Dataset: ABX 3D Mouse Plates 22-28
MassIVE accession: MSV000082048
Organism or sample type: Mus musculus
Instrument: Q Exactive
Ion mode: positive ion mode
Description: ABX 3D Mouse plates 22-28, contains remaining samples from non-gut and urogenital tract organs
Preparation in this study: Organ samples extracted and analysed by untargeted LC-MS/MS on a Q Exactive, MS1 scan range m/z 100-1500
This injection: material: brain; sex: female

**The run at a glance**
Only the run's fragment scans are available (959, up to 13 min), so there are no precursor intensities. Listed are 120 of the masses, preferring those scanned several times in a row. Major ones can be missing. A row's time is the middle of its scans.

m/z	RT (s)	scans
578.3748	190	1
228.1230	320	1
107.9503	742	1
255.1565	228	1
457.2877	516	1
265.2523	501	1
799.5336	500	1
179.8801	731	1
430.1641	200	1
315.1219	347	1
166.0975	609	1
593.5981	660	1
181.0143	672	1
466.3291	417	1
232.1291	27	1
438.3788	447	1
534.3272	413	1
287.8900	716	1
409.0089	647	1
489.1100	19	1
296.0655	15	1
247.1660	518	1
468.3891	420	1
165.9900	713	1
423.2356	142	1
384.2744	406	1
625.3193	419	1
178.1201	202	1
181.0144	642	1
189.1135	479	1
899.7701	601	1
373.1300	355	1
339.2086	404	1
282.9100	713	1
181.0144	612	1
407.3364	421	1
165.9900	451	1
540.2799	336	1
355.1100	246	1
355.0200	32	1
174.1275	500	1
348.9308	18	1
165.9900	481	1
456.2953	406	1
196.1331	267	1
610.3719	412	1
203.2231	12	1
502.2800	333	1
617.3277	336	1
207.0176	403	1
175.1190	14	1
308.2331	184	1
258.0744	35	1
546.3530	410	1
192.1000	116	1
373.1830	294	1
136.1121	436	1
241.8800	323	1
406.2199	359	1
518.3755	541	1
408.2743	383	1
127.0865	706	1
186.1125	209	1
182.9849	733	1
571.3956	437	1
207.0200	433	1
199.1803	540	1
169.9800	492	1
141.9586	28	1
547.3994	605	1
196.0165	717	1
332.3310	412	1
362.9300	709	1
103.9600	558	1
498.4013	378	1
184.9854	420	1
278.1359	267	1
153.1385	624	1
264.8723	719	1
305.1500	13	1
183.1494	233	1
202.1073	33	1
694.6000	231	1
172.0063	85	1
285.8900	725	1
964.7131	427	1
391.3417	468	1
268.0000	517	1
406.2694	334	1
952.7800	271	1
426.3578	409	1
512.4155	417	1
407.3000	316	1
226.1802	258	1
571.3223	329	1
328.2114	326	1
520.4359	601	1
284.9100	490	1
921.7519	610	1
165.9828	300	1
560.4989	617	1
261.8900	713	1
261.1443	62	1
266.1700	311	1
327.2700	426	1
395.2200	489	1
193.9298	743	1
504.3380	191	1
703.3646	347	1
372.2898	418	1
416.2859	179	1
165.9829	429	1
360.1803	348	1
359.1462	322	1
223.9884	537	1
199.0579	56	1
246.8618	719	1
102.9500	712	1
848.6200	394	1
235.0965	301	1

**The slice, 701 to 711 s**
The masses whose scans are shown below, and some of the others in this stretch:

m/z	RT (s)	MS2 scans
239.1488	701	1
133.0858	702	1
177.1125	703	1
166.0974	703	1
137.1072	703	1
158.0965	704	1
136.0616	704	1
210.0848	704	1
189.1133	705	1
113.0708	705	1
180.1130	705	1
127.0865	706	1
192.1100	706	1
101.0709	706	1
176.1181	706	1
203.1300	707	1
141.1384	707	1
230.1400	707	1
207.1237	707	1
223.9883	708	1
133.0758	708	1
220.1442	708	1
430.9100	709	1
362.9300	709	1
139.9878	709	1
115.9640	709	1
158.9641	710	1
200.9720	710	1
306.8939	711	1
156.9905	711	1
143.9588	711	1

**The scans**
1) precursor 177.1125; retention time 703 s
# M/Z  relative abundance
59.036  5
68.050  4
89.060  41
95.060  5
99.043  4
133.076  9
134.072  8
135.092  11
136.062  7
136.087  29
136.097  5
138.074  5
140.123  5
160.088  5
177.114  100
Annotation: Ion formula probably C9H13N4+. This scan alone may not settle the call.
Assigned peaks:
  177.114 C9H13N4+ precursor
  160.088 C9H10N3+ (loss of NH3)
  136.087 C7H10N3+ (loss of C2H3N)
  135.092 C8H11N2+ (loss of CH2N2)
  134.072 C7H8N3+ (loss of C2H5N)
  133.076 C8H9N2+ (loss of CH4N2)
  95.060 C5H7N2+ (loss of C4H6N2)
  68.050 C4H6N+

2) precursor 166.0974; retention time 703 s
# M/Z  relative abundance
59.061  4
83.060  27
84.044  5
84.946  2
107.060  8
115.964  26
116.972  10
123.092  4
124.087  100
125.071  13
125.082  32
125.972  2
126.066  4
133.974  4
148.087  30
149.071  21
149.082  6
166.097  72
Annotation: Likely formula C8H11N3O ([M+H]+, ion C8H12N3O+).
Possible structures for C8H11N3O [M+H]+ (probability):
  N-(2,5-dimethylpyrimidin-4-yl)acetamide, CC(=O)Nc1nc(C)ncc1C (in silico) (0.09)
  CC(=O)Nc1cnc(C)nc1C (in silico) (0.04)
  CC(=O)Nc1nc(C)cnc1C (in silico) (0.04)
  not listed (0.83)
Assigned peaks:
  166.097 C8H12N3O+ precursor
  149.071 C8H9N2O+ (loss of NH3)
  148.087 C8H10N3+ (loss of H2O)
  126.066 C5H8N3O+ (loss of C3H4)
  125.071 C6H9N2O+ (loss of C2H3N)
  124.087 C6H10N3+ (loss of C2H2O)
  107.060 C6H7N2+ (loss of C2H5NO)
  84.044 C4H6NO+ (loss of C4H6N2)
  83.060 C4H7N2+ (loss of C4H5NO)
  59.061 C2H7N2+

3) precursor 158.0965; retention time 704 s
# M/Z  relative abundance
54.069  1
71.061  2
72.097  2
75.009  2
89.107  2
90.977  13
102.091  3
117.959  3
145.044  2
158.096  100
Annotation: Reads as inorganic or metal-containing ion. This scan alone may not settle the call.

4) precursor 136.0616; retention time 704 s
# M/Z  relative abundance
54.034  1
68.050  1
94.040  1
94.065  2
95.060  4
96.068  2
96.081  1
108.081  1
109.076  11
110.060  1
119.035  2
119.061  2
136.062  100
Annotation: Ion formula C5H6N5+; adduct and structure open.

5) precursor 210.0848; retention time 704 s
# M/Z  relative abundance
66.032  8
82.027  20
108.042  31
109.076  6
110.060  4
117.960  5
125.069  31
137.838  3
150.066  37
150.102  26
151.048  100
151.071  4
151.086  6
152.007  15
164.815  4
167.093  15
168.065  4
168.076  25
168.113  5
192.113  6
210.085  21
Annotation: Ion formula probably C7H13N3NaO3+.
Possible structures for C7H13N3O3 [M+Na]+ (probability):
  CC(=O)NC(=O)NC(C)NC(C)=O (in silico) (0.17)
  not listed (0.83)
Assigned peaks:
  210.085 C7H13N3NaO3+ precursor
  168.076 C7H10N3O2+
  152.007 C3H3N3NaO3+ (loss of C4H10)
  151.048 C5H8N2NaO2+ (loss of C2H5NO)
  150.066 C7H8N3O+
  125.069 C4H10N2NaO+ (loss of C3H3NO2)
  110.060 C6H8NO+
  109.076 C6H9N2+
  108.042 C4H7NNaO+
  82.027 C2H5NNaO+
  66.032 C2H5NNa+

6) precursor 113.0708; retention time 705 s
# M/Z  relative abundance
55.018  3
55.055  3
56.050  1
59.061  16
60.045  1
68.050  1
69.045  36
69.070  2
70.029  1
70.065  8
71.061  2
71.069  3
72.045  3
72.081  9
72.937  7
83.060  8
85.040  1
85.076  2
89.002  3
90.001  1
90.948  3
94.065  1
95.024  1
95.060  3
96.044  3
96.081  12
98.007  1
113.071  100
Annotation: Likely formula C5H8N2O ([M+H]+, ion C5H9N2O+).
Possible structures for C5H8N2O [M+H]+ (probability):
  OCCn1ccnc1 (0.18)
  not listed (0.82)
Assigned peaks:
  113.071 C5H9N2O+ precursor
  96.044 C5H6NO+ (loss of NH3)
  95.060 C5H7N2+ (loss of H2O)
  85.076 C4H9N2+ (loss of CO)
  83.060 C4H7N2+ (loss of CH2O)
  72.045 C3H6NO+ (loss of C2H3N)
  71.061 C3H7N2+ (loss of C2H2O)
  70.065 C4H8N+ (loss of HNCO)
  69.045 C3H5N2+ (loss of C2H4O)
  59.061 C2H7N2+ (loss of C3H2O)
  55.055 C4H7+ (loss of CH2N2O)
  55.018 C3H3O+ (loss of C2H6N2)

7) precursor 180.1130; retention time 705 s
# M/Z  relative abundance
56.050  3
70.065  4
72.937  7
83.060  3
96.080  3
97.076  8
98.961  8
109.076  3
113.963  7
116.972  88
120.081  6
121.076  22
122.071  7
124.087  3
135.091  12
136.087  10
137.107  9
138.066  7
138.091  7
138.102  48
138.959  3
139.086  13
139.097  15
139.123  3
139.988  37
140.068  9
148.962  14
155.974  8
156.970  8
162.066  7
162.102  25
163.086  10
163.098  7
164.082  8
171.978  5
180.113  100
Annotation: Ion formula probably C9H14N3O+.

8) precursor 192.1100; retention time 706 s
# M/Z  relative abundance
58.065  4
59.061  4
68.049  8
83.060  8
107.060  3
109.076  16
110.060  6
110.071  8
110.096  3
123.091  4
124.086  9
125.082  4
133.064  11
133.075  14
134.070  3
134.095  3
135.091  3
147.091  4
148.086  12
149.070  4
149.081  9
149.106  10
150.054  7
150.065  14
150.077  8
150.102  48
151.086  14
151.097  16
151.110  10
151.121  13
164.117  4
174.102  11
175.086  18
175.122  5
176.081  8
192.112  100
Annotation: Fragments with one fitting formula: 150.102 C8H12N3+, 125.082 C5H9N4+, 123.091 C7H11N2+, 110.096 C7H12N+, 110.060 C6H8NO+, 109.076 C6H9N2+, 83.060 C4H7N2+, 68.049 C4H6N+, 59.061 C2H7N2+, 58.065 C3H8N+.

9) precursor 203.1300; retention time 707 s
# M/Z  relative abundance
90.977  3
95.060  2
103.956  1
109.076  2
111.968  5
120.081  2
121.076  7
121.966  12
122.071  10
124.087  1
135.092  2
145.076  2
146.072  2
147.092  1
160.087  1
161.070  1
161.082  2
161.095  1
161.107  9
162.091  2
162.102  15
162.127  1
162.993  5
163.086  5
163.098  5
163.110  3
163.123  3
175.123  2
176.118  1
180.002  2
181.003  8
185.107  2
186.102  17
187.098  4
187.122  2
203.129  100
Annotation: Ion formula probably C11H15N4+.
Assigned peaks:
  203.129 C11H15N4+ precursor
  187.098 C10H11N4+ (loss of CH4)
  186.102 C11H12N3+ (loss of NH3)
  176.118 C10H14N3+ (loss of HCN)
  163.123 C10H15N2+ (loss of CN2)
  163.110 C9H13N3+•
  163.098 C8H11N4+ (loss of C3H4)
  162.102 C9H12N3+ (loss of C2H3N)
  162.091 C8H10N4+•
  161.107 C10H13N2+ (loss of CH2N2)
  161.082 C8H9N4+ (loss of C3H6)
  160.087 C9H10N3+ (loss of C2H5N)
  147.092 C9H11N2+ (loss of C2H4N2)
  146.072 C8H8N3+ (loss of C3H7N)
  145.076 C9H9N2+ (loss of C2H6N2)
  135.092 C8H11N2+ (loss of C3H4N2)
  124.087 C6H10N3+ (loss of C5H5N)
  122.071 C6H8N3+ (loss of C5H7N)
  121.076 C7H9N2+ (loss of C4H6N2)
  120.081 C8H10N+ (loss of C3H5N3)
  109.076 C6H9N2+ (loss of C5H6N2)
  95.060 C5H7N2+

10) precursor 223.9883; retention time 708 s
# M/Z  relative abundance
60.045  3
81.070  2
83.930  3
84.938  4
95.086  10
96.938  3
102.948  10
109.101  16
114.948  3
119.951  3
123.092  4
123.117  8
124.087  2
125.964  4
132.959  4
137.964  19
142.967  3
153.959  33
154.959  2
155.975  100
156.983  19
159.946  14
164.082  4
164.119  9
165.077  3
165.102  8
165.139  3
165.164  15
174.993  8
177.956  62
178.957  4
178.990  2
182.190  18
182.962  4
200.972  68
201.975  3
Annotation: Reads as inorganic or metal-containing ion.

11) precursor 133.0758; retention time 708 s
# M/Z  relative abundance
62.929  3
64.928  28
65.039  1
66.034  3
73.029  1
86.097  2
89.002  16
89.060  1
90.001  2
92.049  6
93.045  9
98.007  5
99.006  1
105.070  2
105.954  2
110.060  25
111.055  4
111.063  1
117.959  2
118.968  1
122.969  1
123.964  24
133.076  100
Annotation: Ion formula probably C8H9N2+. This spectrum alone may not be enough to confirm it.

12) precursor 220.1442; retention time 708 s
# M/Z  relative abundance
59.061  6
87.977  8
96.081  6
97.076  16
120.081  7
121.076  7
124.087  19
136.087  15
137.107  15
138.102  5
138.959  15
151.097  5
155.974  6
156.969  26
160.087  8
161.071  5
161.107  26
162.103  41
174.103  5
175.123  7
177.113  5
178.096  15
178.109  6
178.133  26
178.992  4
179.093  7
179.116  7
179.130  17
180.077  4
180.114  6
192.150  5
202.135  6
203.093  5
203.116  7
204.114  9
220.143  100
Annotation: Losses from the precursor: H2O to 202.135, C2H2O to 178.133, C3H6 to 178.096, CH3NO to 175.123. Fragments with one fitting formula: 162.103 C9H12N3+, 161.107 C10H13N2+, 138.102 C7H12N3+, 137.107 C8H13N2+, 136.087 C7H10N3+, 124.087 C6H10N3+, 121.076 C7H9N2+, 120.081 C8H10N+, 97.076 C5H9N2+, 96.081 C6H10N+, 59.061 C2H7N2+.

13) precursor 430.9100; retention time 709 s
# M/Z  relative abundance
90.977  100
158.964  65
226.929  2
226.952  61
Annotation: Reads as salt cluster ion.

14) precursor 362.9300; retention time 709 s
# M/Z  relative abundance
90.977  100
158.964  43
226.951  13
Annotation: Reads as salt cluster ion.

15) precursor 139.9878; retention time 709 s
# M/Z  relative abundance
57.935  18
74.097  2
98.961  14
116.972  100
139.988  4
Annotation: Reads as inorganic or metal-containing ion. This scan alone may not settle the call.

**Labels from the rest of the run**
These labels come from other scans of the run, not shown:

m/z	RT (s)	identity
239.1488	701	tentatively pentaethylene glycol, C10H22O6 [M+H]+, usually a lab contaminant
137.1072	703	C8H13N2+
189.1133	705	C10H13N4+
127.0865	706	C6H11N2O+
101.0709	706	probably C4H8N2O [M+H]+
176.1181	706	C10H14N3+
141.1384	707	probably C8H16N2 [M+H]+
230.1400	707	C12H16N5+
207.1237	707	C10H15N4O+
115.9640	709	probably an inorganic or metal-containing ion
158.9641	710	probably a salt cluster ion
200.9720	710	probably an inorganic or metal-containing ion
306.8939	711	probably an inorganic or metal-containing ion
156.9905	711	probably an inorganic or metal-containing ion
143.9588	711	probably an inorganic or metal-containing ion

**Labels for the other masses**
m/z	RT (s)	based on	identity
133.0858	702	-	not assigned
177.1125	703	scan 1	tentatively C9H13N4+
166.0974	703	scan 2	probably C8H11N3O [M+H]+
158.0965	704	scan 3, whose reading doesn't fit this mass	not assigned
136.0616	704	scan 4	probably C5H6N5+
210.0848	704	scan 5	tentatively C7H13N3NaO3+
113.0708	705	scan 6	probably C5H8N2O [M+H]+
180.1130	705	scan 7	tentatively C9H14N3O+
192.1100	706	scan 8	not assigned
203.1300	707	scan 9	tentatively C11H15N4+
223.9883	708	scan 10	probably an inorganic or metal-containing ion
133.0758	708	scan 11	tentatively C8H9N2+
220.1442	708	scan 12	not assigned
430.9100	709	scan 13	probably a salt cluster ion
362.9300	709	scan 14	probably a salt cluster ion
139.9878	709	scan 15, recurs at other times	probably an inorganic or metal-containing ion (perhaps background, or a peak's tail)